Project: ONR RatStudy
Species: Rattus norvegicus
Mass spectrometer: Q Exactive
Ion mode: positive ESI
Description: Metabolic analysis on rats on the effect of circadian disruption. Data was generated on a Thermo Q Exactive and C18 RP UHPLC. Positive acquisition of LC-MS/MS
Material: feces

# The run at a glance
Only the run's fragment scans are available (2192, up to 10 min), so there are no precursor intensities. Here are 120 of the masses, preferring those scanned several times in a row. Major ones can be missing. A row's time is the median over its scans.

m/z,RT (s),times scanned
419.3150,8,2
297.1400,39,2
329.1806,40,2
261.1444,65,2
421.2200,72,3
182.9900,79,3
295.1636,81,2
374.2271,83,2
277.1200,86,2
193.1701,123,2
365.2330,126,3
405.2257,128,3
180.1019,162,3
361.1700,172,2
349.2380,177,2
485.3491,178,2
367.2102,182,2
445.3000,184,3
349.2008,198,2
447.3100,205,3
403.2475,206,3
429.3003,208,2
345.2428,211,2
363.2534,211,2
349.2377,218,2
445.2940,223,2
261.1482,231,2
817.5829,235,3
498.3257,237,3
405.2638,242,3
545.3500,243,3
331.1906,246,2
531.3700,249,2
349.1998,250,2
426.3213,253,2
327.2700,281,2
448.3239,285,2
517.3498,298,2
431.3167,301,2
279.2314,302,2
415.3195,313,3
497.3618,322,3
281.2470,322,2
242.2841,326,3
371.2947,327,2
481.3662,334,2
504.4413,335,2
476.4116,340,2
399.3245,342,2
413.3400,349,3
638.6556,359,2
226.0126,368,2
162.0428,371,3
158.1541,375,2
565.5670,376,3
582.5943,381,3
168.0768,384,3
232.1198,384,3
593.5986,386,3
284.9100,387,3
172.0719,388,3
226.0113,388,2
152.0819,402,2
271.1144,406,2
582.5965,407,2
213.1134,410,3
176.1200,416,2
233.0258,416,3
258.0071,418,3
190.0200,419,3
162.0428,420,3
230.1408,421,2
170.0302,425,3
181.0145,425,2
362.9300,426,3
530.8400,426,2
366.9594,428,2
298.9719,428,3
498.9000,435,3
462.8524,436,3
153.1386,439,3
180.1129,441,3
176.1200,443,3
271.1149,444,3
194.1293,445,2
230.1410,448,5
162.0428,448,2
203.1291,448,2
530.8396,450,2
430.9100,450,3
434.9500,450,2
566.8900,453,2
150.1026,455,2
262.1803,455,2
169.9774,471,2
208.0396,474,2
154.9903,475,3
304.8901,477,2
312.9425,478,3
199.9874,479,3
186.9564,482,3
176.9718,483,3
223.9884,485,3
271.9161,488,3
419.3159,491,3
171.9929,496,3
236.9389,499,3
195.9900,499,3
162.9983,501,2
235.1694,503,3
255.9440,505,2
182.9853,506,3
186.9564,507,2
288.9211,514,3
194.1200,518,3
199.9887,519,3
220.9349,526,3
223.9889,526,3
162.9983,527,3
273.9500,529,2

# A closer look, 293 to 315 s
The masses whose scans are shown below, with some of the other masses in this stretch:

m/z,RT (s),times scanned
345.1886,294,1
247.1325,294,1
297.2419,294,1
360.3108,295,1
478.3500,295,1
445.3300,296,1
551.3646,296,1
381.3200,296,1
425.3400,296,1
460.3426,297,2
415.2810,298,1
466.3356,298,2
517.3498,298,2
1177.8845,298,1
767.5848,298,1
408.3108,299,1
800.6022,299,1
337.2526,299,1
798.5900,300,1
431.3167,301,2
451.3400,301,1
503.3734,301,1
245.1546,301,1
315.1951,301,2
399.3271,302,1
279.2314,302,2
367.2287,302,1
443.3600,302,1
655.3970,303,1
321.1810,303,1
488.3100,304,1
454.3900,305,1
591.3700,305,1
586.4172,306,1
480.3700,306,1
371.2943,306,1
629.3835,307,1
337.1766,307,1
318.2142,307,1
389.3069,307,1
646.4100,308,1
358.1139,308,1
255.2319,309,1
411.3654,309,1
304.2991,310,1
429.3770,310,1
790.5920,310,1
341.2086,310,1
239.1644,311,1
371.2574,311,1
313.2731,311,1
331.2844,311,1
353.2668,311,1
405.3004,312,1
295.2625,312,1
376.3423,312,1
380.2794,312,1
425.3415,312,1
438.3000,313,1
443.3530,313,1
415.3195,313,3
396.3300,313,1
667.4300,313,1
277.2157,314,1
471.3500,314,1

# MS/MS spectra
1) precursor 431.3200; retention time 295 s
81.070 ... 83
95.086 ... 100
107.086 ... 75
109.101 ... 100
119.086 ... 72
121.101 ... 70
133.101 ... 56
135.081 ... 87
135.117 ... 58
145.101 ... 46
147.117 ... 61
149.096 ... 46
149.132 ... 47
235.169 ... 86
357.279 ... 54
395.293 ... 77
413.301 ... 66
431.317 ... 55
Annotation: By mass alone: 149.132 C11H17+, 147.117 C11H15+, 145.101 C11H13+, 135.117 C10H15+, 133.101 C10H13+, 121.101 C9H13+, 119.086 C9H11+, 109.101 C8H13+, 107.086 C8H11+, 95.086 C7H11+, 81.070 C6H9+.

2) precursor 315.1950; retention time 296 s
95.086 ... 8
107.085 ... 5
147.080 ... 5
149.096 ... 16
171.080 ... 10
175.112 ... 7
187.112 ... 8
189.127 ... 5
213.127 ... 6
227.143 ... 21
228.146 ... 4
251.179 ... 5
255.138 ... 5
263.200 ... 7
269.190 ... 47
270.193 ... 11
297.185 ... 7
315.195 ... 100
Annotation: [M+H]+ of C20H26O3; a weak lead is CC(C)c1ccc2c(c1)C(=O)CC1C(C)(C(=O)O)CCCC21C or something close to it. Confidence 0.67.
Structure candidates for C20H26O3 [M+H]+, most likely first: CC(C)c1ccc2c(c1)C(=O)CC1C(C)(C(=O)O)CCCC21C (49%); CC(C)c1cc2c(cc1O)C1(C)CCCC3(C)C(=O)OC(C2)C31 (6%); CC(C)c1cc2c(cc1O)C13CCCC(C)(COC1=O)C3CC2 (4%); none of these (41%)
Peak assignments: 315.195 C20H27O3+ (precursor); 297.185 C20H25O2+ (H2O lost); 269.190 C19H25O+ (CH2O2 lost); 255.138 C17H19O2+ (C3H8O lost); 251.179 C19H23+ (CH2O2 + H2O lost); 227.143 C16H19O+ (C4H8O2 lost); 213.127 C15H17O+ (C5H10O2 lost); 189.127 C13H17O+ (C7H10O2 lost); 187.112 C13H15O+ (C7H12O2 lost); 175.112 C12H15O+ (C8H12O2 lost); 171.080 C12H11O+ (C8H16O2 lost); 149.096 C10H13O+ (C10H14O2 lost); 147.080 C10H11O+ (C10H16O2 lost); 107.085 C8H11+; 95.086 C7H11+

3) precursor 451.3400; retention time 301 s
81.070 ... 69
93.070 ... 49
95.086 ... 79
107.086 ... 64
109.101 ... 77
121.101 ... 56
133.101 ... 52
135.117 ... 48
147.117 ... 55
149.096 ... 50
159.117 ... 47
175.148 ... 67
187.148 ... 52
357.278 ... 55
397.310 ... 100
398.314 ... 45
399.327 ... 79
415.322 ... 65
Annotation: Best ion formula, uncertain: C27H47O5+. A better scan would help confirm this. Confidence 0.84.
Peak assignments: 415.322 C27H43O3+ (2 H2O lost); 397.310 C27H41O2+ (3 H2O lost); 357.278 C24H37O2+; 187.148 C14H19+; 175.148 C13H19+; 159.117 C12H15+; 149.096 C10H13O+; 147.117 C11H15+; 135.117 C10H15+; 133.101 C10H13+; 121.101 C9H13+; 109.101 C8H13+; 107.086 C8H11+; 95.086 C7H11+; 93.070 C7H9+; 81.070 C6H9+

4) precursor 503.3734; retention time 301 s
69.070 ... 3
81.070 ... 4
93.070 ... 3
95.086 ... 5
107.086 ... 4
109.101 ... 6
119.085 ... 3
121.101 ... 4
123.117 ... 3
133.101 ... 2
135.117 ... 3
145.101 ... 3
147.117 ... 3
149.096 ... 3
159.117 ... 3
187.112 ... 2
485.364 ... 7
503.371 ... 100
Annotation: The ion is C31H51O5+. Confidence 0.99.
Peak assignments: 503.371 C31H51O5+ (precursor); 485.364 C31H49O4+ (H2O lost); 187.112 C13H15O+; 159.117 C12H15+; 149.096 C10H13O+; 147.117 C11H15+; 145.101 C11H13+; 135.117 C10H15+; 133.101 C10H13+; 123.117 C9H15+; 121.101 C9H13+; 119.085 C9H11+; 109.101 C8H13+; 107.086 C8H11+; 95.086 C7H11+; 93.070 C7H9+; 81.070 C6H9+; 69.070 C5H9+

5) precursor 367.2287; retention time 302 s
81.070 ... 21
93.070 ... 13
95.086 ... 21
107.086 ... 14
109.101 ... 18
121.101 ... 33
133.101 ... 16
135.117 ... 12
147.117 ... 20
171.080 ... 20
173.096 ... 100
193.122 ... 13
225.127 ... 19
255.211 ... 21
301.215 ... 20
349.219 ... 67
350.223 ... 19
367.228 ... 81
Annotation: The ion is C24H31O3+. Confidence 1.00.
Peak assignments: 367.228 C24H31O3+ (precursor); 301.215 C20H29O2+ (C4H2O lost); 255.211 C19H27+ (C5H4O3 lost); 225.127 C16H17O+ (C8H14O2 lost); 193.122 C12H17O2+ (C12H14O lost); 173.096 C12H13O+ (C12H18O2 lost); 171.080 C12H11O+ (C12H20O2 lost); 147.117 C11H15+; 135.117 C10H15+; 133.101 C10H13+; 121.101 C9H13+; 109.101 C8H13+; 107.086 C8H11+; 95.086 C7H11+; 93.070 C7H9+; 81.070 C6H9+

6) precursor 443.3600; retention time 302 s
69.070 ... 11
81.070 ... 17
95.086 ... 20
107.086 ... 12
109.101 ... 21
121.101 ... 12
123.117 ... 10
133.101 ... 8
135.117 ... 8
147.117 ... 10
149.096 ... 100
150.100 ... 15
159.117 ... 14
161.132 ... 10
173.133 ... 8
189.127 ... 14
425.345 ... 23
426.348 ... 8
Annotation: Candidate ion formulas, none certain: C23H47N4O4+, score 0.09. By mass alone: 173.133 C13H17+, 161.132 C12H17+, 159.117 C12H15+, 147.117 C11H15+, 135.117 C10H15+, 133.101 C10H13+, 123.117 C9H15+, 121.101 C9H13+, 109.101 C8H13+, 107.086 C8H11+, 95.086 C7H11+, 81.070 C6H9+, 69.070 C5H9+.

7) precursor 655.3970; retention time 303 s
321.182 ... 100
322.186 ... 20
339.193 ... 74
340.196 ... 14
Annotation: Best ion formula, uncertain: C40H56NaO6+. Confidence 0.75.
Peak assignments: 321.182 C20H26NaO2+

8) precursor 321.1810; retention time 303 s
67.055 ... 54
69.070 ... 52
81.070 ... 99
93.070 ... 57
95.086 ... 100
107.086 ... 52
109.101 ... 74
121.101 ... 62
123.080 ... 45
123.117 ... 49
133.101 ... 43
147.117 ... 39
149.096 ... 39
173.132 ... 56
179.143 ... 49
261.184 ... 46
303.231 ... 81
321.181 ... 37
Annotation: Best ion formula, uncertain: C20H26NaO2+. This ion alone may not settle the call. Confidence 0.64.
Peak assignments: 321.181 C20H26NaO2+ (precursor); 179.143 C12H19O+ (C8H7NaO lost); 173.132 C13H17+ (C7H9NaO2 lost); 149.096 C10H13O+ (C10H13NaO lost); 147.117 C11H15+ (C9H11NaO2 lost); 133.101 C10H13+ (C10H13NaO2 lost); 123.117 C9H15+ (C11H11NaO2 lost); 123.080 C8H11O+ (C12H15NaO lost); 121.101 C9H13+; 109.101 C8H13+; 107.086 C8H11+; 95.086 C7H11+; 93.070 C7H9+; 81.070 C6H9+; 69.070 C5H9+; 67.055 C5H7+

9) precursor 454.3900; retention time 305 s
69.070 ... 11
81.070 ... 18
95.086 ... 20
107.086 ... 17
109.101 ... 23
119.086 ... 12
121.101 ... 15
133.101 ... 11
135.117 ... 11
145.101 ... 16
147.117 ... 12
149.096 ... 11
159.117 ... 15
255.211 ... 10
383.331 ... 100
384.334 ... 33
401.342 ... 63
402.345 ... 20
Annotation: [M+NH4]+ of C27H48O4: 5beta-cholestane-3alpha,7alpha,12alpha,26-tetrol, CC(CO)CCCC(C)C1CCC2C3C(O)CC4CC(O)CCC4(C)C3CC(O)C12C, or an isomer much like it. Confidence 0.92.
Structure candidates for C27H48O4 [M+NH4]+, most likely first: 5beta-cholestane-3alpha,7alpha,12alpha,26-tetrol, CC(CO)CCCC(C)C1CCC2C3C(O)CC4CC(O)CCC4(C)C3CC(O)C12C (42%); 5beta-Cholestane-3alpha,7alpha,12alpha,23-tetrol, CC(C)CC(O)CC(C)C1CCC2C3C(O)CC4CC(O)CCC4(C)C3CC(O)C12C (5%); Cholestane-3,7,12,25-tetrol, CC(CCCC(C)(C)O)C1CCC2C3C(O)CC4CC(O)CCC4(C)C3CC(O)C12C (4%); 5alpha-Cholestane-3alpha,7alpha,16alpha,26-tetrol, CC(CO)CCCC(C)C1C(O)CC2C3C(O)CC4CC(O)CCC4(C)C3CCC21C (4%); 5beta-cholestane-3alpha,7alpha,12alpha,24-tetrol, CC(C)C(O)CCC(C)C1CCC2C3C(O)CC4CC(O)CCC4(C)C3CC(O)C12C (3%); none of these (42%)
Peak assignments: 401.342 C27H45O2+ (2 H2O + NH3 lost); 383.331 C27H43O+; 159.117 C12H15+; 149.096 C10H13O+; 147.117 C11H15+; 145.101 C11H13+; 135.117 C10H15+; 133.101 C10H13+; 121.101 C9H13+; 119.086 C9H11+; 109.101 C8H13+; 107.086 C8H11+; 95.086 C7H11+; 81.070 C6H9+; 69.070 C5H9+

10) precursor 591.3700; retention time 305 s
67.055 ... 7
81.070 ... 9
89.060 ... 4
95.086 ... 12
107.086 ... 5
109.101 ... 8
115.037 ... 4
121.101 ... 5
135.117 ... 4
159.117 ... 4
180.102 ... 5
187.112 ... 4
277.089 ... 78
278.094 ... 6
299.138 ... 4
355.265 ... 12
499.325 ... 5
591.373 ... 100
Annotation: [M+Na]+ of C28H56O11; best candidate, uncertain: CCCCCCCCCC(=O)OCCOCCOCCOCCOCCOCCOCCOCCOCCO. This ion alone may not settle the call. Confidence 0.56.
Peak assignments: 591.373 C28H56NaO11+ (precursor); 277.089 C9H18NaO8+; 187.112 C13H15O+; 159.117 C12H15+; 135.117 C10H15+; 121.101 C9H13+; 115.037 C3H8NaO3+; 109.101 C8H13+; 107.086 C8H11+; 95.086 C7H11+; 89.060 C4H9O2+; 81.070 C6H9+; 67.055 C5H7+

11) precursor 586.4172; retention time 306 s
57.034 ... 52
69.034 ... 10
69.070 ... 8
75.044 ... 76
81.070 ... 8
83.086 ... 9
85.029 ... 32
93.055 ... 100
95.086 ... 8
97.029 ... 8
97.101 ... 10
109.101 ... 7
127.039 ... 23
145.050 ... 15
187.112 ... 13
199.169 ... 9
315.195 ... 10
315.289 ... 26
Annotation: Comes out with scan 10, and the two masses fit one molecule, C28H56O11, as [M+Na]+ there and [M+NH4]+ here. The ion is then C28H60NO11+.
Peak assignments: 315.289 C19H39O3+; 315.195 C20H27O3+; 199.169 C12H23O2+; 187.112 C13H15O+; 145.050 C6H9O4+; 127.039 C6H7O3+; 109.101 C8H13+; 97.101 C7H13+; 97.029 C5H5O2+; 95.086 C7H11+; 93.055 C3H9O3+; 85.029 C4H5O2+; 83.086 C6H11+; 81.070 C6H9+; 75.044 C3H7O2+; 69.070 C5H9+; 69.034 C4H5O+; 57.034 C3H5O+

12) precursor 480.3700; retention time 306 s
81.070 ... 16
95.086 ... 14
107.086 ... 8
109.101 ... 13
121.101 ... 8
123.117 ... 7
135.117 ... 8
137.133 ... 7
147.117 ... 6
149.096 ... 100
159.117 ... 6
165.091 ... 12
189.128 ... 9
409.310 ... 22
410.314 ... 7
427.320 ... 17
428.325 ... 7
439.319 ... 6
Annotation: Ion C28H50NO5+, likely [M+NH4]+ of C28H46O5; structure open. A better scan would help confirm this. Confidence 0.80.
Peak assignments: 427.320 C28H43O3+ (2 H2O + NH3 lost); 409.310 C28H41O2+; 189.128 C13H17O+; 165.091 C10H13O2+; 159.117 C12H15+; 149.096 C10H13O+; 147.117 C11H15+; 137.133 C10H17+; 135.117 C10H15+; 123.117 C9H15+; 121.101 C9H13+; 109.101 C8H13+; 107.086 C8H11+; 95.086 C7H11+; 81.070 C6H9+

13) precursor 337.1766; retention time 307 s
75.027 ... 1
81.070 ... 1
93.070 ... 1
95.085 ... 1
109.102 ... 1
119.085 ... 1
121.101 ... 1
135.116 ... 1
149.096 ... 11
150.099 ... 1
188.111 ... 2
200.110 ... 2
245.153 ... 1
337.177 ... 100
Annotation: Ion C20H26NaO3+, likely [M+Na]+ of C20H26O3; structure open. A better scan would help confirm this. Confidence 0.88.
Peak assignments: 337.177 C20H26NaO3+ (precursor); 149.096 C10H13O+ (C10H13NaO2 lost); 135.116 C10H15+; 121.101 C9H13+; 119.085 C9H11+; 109.102 C8H13+; 95.085 C7H11+; 93.070 C7H9+; 81.070 C6H9+

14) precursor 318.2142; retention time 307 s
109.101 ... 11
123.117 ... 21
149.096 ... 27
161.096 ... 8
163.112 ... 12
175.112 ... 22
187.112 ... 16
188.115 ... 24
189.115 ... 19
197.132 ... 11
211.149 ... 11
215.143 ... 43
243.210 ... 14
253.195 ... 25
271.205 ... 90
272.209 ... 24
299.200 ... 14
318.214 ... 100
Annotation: By mass alone: 123.117 C9H15+, 109.101 C8H13+.

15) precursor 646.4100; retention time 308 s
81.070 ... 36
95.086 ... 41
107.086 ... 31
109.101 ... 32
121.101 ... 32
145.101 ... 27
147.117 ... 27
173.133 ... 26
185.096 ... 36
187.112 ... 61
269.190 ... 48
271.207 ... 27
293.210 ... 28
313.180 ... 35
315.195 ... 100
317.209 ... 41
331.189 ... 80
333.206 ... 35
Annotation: Elutes with scan 13, and together they fit one molecule, C20H26O3, as [M+Na]+ there and [2M+NH4]+ here. So this ion is probably C40H56NO6+.
Peak assignments: 333.206 C20H29O4+; 331.189 C20H27O4+; 317.209 C20H29O3+; 315.195 C20H27O3+; 313.180 C20H25O3+; 293.210 C18H29O3+; 271.207 C19H27O+; 269.190 C19H25O+; 187.112 C13H15O+; 185.096 C13H13O+; 173.133 C13H17+; 147.117 C11H15+; 145.101 C11H13+; 121.101 C9H13+; 109.101 C8H13+; 107.086 C8H11+; 95.086 C7H11+; 81.070 C6H9+

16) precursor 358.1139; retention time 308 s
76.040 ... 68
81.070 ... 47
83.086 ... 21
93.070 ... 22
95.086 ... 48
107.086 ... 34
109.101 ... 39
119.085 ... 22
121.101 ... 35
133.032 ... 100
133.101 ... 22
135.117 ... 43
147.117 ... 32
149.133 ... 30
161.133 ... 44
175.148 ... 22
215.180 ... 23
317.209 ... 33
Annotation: Candidate ion formulas, none certain: C16H24NO4S2+, score 0.41. By mass alone: 149.133 C11H17+, 147.117 C11H15+, 135.117 C10H15+, 133.101 C10H13+, 121.101 C9H13+, 119.085 C9H11+, 109.101 C8H13+, 107.086 C8H11+, 95.086 C7H11+, 93.070 C7H9+, 83.086 C6H11+, 81.070 C6H9+, 76.040 C2H6NO2+.

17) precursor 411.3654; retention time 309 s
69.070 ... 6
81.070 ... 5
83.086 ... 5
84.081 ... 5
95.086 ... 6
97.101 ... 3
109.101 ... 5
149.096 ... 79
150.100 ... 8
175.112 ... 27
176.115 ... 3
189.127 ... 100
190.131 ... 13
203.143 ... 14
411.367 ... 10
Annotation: [M+H]+ of C29H46O; a weak lead is CC(C)=CCCC(C)CCCC(C)=CCCC1(C)CCc2cc(C)c(C)c(C)c2O1 or something close to it. Confidence 0.51. Class: Prenol lipids.
Structure candidates, most likely first: CC(C)=CCCC(C)CCCC(C)=CCCC1(C)CCc2cc(C)c(C)c(C)c2O1 as [M+H]+ (9%); CC(C)=CCCC(C)CCCC(C)CCCC1(C)CCc2c(C)c(O)c(C)c(C)c2O1 as [M+H-H2O]+ (6%); CC(C)=CCCC(C)CCCC(C)=CCCC1(C)CCc2c(C)cc(C)c(C)c2O1 as [M+H]+ (in silico) (3%); none of these (82%)
Peak assignments: 411.367 C29H47O+ (precursor); 203.143 C14H19O+; 189.127 C13H17O+; 175.112 C12H15O+; 149.096 C10H13O+; 109.101 C8H13+; 95.086 C7H11+; 83.086 C6H11+; 81.070 C6H9+; 69.070 C5H9+

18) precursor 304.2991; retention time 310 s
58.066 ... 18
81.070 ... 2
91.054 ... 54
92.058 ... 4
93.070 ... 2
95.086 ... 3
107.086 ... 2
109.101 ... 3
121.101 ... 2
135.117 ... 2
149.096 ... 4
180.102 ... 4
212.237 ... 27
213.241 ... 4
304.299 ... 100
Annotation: [M]+ of C21H38N; a weak lead is Benzododecinium, CCCCCCCCCCCC[N+](C)(C)Cc1ccccc1 or something close to it. Confidence 0.64.
Peak assignments: 304.299 C21H38N+ (precursor); 212.237 C14H30N+ (C7H8 lost); 135.117 C10H15+ (C11H23N lost); 109.101 C8H13+ (C13H25N lost); 95.086 C7H11+; 91.054 C7H7+; 81.070 C6H9+; 58.066 C3H8N+

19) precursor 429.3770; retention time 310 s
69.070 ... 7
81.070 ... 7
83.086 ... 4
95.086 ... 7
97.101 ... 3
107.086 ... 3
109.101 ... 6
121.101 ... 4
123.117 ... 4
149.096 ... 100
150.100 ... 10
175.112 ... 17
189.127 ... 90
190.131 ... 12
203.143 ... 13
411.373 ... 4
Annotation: By mass alone: 109.101 C8H13+, 95.086 C7H11+, 81.070 C6H9+, 69.070 C5H9+.

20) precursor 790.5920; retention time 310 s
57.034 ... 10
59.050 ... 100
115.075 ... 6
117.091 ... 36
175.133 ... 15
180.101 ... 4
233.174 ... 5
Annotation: Likely CC(O)COC(C)COC(C)COC(C)COC(C)COC(C)COC(C)COC(C)COC(C)COC(C)COC(C)COC(C)COC(C)CO (C39H80O14, [M+NH4]+). Confidence 0.77.
Structure candidates for C39H80O14 [M+NH4]+, most likely first: CC(O)COC(C)COC(C)COC(C)COC(C)COC(C)COC(C)COC(C)COC(C)COC(C)COC(C)COC(C)COC(C)CO (77%); none of these (23%)
Peak assignments: 233.174 C12H25O4+; 175.133 C9H19O3+; 117.091 C6H13O2+; 115.075 C6H11O2+; 59.050 C3H7O+; 57.034 C3H5O+

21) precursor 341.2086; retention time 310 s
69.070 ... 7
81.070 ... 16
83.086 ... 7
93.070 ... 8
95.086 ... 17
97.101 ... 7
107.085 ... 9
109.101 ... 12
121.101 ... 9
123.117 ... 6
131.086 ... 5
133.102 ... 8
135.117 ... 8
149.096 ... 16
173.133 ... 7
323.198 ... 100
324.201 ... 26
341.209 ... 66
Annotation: Ion C20H30NaO3+, likely [M+Na]+ of C20H30O3; structure open. A better scan would help confirm this. Confidence 0.82.
Structure candidates for C20H30O3 [M+Na]+, most likely first: 12-Hydroxyabietic acid, CC(C)C1=CC2=CCC3C(C)(C(=O)O)CCCC3(C)C2CC1O (5%); (Ent-7alpha)-7-Hydroxy-8(14),15-pimaradien-19-oic acid, C=CC1(C)C=C2C(O)CC3C(C)(C(=O)O)CCCC3(C)C2CC1 (5%); none of these (90%)
Peak assignments: 341.209 C20H30NaO3+ (precursor); 323.198 C20H28NaO2+ (H2O lost); 173.133 C13H17+ (C7H13NaO3 lost); 149.096 C10H13O+ (C10H17NaO2 lost); 135.117 C10H15+; 133.102 C10H13+; 131.086 C10H11+; 123.117 C9H15+; 121.101 C9H13+; 109.101 C8H13+; 107.085 C8H11+; 97.101 C7H13+; 95.086 C7H11+; 93.070 C7H9+; 83.086 C6H11+; 81.070 C6H9+; 69.070 C5H9+

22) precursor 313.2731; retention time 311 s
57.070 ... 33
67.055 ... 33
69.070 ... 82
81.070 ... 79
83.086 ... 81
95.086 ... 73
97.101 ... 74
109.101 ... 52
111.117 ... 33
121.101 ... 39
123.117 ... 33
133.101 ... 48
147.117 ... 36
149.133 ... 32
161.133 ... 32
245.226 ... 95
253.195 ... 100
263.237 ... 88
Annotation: The ion is C19H37O3+. Confidence 1.00.
Peak assignments: 263.237 C18H31O+; 245.226 C18H29+; 161.133 C12H17+; 149.133 C11H17+; 147.117 C11H15+; 133.101 C10H13+; 123.117 C9H15+ (C10H22O3 lost); 121.101 C9H13+; 111.117 C8H15+; 109.101 C8H13+; 97.101 C7H13+; 95.086 C7H11+; 83.086 C6H11+; 81.070 C6H9+; 69.070 C5H9+; 67.055 C5H7+; 57.070 C4H9+

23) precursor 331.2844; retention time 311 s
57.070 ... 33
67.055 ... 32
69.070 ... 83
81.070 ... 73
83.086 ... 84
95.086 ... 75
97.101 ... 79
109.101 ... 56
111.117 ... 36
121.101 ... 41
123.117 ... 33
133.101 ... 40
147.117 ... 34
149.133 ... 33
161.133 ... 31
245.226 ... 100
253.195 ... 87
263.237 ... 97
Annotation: [M+H]+ of C19H38O4; a weak lead is methyl 9,13-dihydroxyoctadecanoate, CCCCCC(O)CCCC(O)CCCCCCCC(=O)OC or something close to it. Confidence 0.51.
Peak assignments: 263.237 C18H31O+; 245.226 C18H29+; 161.133 C12H17+; 149.133 C11H17+; 147.117 C11H15+; 133.101 C10H13+; 123.117 C9H15+; 121.101 C9H13+; 111.117 C8H15+; 109.101 C8H13+; 97.101 C7H13+; 95.086 C7H11+; 83.086 C6H11+; 81.070 C6H9+; 69.070 C5H9+; 67.055 C5H7+; 57.070 C4H9+

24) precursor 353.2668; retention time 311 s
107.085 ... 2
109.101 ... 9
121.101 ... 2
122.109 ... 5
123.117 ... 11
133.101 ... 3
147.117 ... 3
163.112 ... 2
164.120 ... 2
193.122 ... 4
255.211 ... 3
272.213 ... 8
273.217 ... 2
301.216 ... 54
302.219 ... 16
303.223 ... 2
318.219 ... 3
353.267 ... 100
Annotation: Comes out with scan 23, and together they fit one molecule, C19H38O4, as [M+H]+ there and [M+Na]+ here. From this scan alone: Best ion formula, uncertain: C21H37O4+. A better scan would help confirm this. Confidence 0.86.
Peak assignments: 353.267 C21H37O4+ (precursor); 301.216 C20H29O2+; 272.213 C19H28O+•; 255.211 C19H27+; 193.122 C12H17O2+ (C9H20O2 lost); 163.112 C11H15O+ (C10H22O3 lost); 147.117 C11H15+; 133.101 C10H13+; 123.117 C9H15+; 121.101 C9H13+; 109.101 C8H13+

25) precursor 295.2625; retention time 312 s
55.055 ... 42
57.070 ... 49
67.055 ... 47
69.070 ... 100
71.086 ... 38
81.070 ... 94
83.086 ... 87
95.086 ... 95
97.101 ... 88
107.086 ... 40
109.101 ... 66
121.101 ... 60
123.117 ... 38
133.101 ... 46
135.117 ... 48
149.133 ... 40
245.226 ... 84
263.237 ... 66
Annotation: Elutes with scan 23, and together they fit one molecule, C19H38O4, as [M+H]+ there and [M+H-2H2O]+ here. The ion is then C19H35O2+.
Peak assignments: 263.237 C18H31O+ (CH4O lost); 245.226 C18H29+; 149.133 C11H17+ (C8H18O2 lost); 135.117 C10H15+ (C9H20O2 lost); 133.101 C10H13+; 123.117 C9H15+ (C10H20O2 lost); 121.101 C9H13+ (C10H22O2 lost); 109.101 C8H13+ (C11H22O2 lost); 107.086 C8H11+ (C11H24O2 lost); 97.101 C7H13+ (C12H22O2 lost); 95.086 C7H11+; 83.086 C6H11+; 81.070 C6H9+; 71.086 C5H11+; 69.070 C5H9+; 67.055 C5H7+; 57.070 C4H9+; 55.055 C4H7+

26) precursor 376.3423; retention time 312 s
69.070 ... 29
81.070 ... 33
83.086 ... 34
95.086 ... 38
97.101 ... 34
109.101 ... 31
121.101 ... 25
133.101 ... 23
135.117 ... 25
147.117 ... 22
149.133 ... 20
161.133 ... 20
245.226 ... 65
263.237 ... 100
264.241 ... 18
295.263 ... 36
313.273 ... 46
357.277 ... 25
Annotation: Ion C21H46NO4+, likely [M+NH4]+ of C21H42O4; structure open. Confidence 0.96. Class: Fatty Acyls.
Structure candidates for C21H42O4 [M+NH4]+, most likely first: methyl 9,10-dimethoxyoctadecanoate, CCCCCCCCC(OC)C(CCCCCCCC(=O)OC)OC (6%); CCCCCCC(CCC(CCCCCCCC(=O)OC)OC)OC (in silico) (5%); none of these (89%)
Peak assignments: 313.273 C19H37O3+; 295.263 C19H35O2+; 263.237 C18H31O+; 245.226 C18H29+; 161.133 C12H17+; 149.133 C11H17+; 147.117 C11H15+; 135.117 C10H15+; 133.101 C10H13+; 121.101 C9H13+; 109.101 C8H13+; 97.101 C7H13+; 95.086 C7H11+; 83.086 C6H11+; 81.070 C6H9+; 69.070 C5H9+

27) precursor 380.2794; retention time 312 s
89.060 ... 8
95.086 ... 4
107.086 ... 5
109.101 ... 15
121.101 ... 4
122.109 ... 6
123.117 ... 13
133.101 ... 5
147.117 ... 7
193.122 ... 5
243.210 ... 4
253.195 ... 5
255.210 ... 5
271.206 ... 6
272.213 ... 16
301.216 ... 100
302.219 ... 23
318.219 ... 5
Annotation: The ion is C22H38NO4+. Confidence 0.98.
Peak assignments: 301.216 C20H29O2+; 272.213 C19H28O+•; 271.206 C19H27O+; 255.210 C19H27+; 253.195 C19H25+; 243.210 C18H27+ (C4H11NO4 lost); 193.122 C12H17O2+ (C10H21NO2 lost); 147.117 C11H15+; 133.101 C10H13+; 123.117 C9H15+; 121.101 C9H13+; 109.101 C8H13+; 107.086 C8H11+; 95.086 C7H11+

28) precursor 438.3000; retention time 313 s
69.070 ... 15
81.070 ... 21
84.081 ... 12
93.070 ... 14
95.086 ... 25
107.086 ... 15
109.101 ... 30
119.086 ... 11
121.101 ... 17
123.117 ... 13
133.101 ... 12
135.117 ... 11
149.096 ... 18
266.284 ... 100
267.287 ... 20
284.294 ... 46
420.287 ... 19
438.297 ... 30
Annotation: Probably LPE O-16:1, C21H44NO6P, as [M+H]+. Confidence 0.88.
Peak assignments: 438.297 C21H45NO6P+ (precursor); 420.287 C21H43NO5P+ (H2O lost); 284.294 C18H38NO+ (C3H7O5P lost); 266.284 C18H36N+ (C3H9O6P lost); 149.096 C10H13O+; 135.117 C10H15+; 133.101 C10H13+; 123.117 C9H15+; 121.101 C9H13+; 119.086 C9H11+; 109.101 C8H13+; 107.086 C8H11+; 95.086 C7H11+; 93.070 C7H9+; 84.081 C5H10N+; 81.070 C6H9+; 69.070 C5H9+

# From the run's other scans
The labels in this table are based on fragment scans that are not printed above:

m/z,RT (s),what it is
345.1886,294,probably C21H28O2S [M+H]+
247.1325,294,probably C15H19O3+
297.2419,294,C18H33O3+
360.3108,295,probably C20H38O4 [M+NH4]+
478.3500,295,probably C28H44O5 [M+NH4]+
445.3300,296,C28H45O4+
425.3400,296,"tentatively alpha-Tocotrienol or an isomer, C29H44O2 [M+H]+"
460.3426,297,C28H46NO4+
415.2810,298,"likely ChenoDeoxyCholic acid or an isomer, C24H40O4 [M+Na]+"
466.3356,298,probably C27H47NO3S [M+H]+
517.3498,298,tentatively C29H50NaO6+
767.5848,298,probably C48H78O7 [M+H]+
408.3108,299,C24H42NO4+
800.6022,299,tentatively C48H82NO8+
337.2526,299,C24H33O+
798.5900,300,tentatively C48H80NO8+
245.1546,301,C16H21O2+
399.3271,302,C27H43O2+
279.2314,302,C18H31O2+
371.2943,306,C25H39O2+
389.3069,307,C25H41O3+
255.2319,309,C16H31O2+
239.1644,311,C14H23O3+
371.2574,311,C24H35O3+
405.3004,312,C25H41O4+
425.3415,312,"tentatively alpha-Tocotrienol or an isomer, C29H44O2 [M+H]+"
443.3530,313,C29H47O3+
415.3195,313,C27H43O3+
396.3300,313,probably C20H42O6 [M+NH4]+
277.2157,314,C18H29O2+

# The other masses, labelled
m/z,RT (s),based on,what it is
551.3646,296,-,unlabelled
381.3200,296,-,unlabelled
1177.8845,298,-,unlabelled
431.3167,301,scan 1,unlabelled
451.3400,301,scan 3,tentatively C27H47O5+
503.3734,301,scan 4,C31H51O5+
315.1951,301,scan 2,"tentatively CC(C)c1ccc2c(c1)C(=O)CC1C(C)(C(=O)O)CCCC21C or an isomer, C20H26O3 [M+H]+"
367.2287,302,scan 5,C24H31O3+
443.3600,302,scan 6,unlabelled
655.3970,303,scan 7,tentatively C40H56NaO6+
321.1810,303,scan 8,tentatively C20H26NaO2+
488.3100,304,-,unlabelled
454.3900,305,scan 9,"5beta-cholestane-3alpha,7alpha,12alpha,26-tetrol or an isomer, C27H48O4 [M+NH4]+"
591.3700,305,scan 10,"tentatively CCCCCCCCCC(=O)OCCOCCOCCOCCOCCOCCOCCOCCOCCO, C28H56O11 [M+Na]+, usually a lab contaminant"
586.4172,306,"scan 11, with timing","probably [M+NH4]+ of the molecule that gives 591.3700 (tentatively CCCCCCCCCC(=O)OCCOCCOCCOCCOCCOCCOCCOCCOCCO), usually a lab contaminant"
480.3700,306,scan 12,probably C28H46O5 [M+NH4]+
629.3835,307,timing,probably [2M+H]+ of the molecule that gives 337.1766 (C20H26O3)
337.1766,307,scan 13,probably C20H26O3 [M+Na]+
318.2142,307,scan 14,unlabelled
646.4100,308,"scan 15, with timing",probably [2M+NH4]+ of the molecule that gives 337.1766 (C20H26O3)
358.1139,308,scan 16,unlabelled
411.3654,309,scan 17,"tentatively CC(C)=CCCC(C)CCCC(C)=CCCC1(C)CCc2cc(C)c(C)c(C)c2O1 or an isomer, C29H46O [M+H]+"
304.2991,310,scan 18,"tentatively Benzododecinium or an isomer, C21H38N [M]+, usually a lab contaminant"
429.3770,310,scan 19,unlabelled
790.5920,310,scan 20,"likely CC(O)COC(C)COC(C)COC(C)COC(C)COC(C)COC(C)COC(C)COC(C)COC(C)COC(C)COC(C)COC(C)CO, C39H80O14 [M+NH4]+, usually a lab contaminant"
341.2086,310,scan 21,probably C20H30O3 [M+Na]+
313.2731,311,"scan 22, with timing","probably [M+H-H2O]+ of the molecule that gives 331.2844 (tentatively methyl 9,13-dihydroxyoctadecanoate or an isomer)"
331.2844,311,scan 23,"tentatively methyl 9,13-dihydroxyoctadecanoate or an isomer, C19H38O4 [M+H]+"
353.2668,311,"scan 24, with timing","tentatively C21H37O4+, though it may just be [M+Na]+ of the molecule that gives 331.2844 (tentatively methyl 9,13-dihydroxyoctadecanoate or an isomer)"
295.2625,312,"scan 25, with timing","probably [M+H-2H2O]+ of the molecule that gives 331.2844 (tentatively methyl 9,13-dihydroxyoctadecanoate or an isomer)"
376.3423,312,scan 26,probably C21H42O4 [M+NH4]+
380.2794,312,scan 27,C22H38NO4+
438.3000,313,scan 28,"likely LPE O-16:1, C21H44NO6P [M+H]+"
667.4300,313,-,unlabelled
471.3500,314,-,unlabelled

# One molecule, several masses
- At 305 s, 2 masses probably come from one molecule, tentatively CCCCCCCCCC(=O)OCCOCCOCCOCCOCCOCCOCCOCCOCCO (C28H56O11), usually a lab contaminant: 591.3700 [M+Na]+ and 586.4172 [M+NH4]+.
- At 307 s, 3 masses probably come from one molecule, C20H26O3: 337.1766 [M+Na]+, 629.3835 [2M+H]+ and 646.4100 [2M+NH4]+.
- At 311 s, 3 masses probably come from one molecule, tentatively methyl 9,13-dihydroxyoctadecanoate or an isomer (C19H38O4): 331.2844 [M+H]+, 313.2731 [M+H-H2O]+ and 295.2625 [M+H-2H2O]+.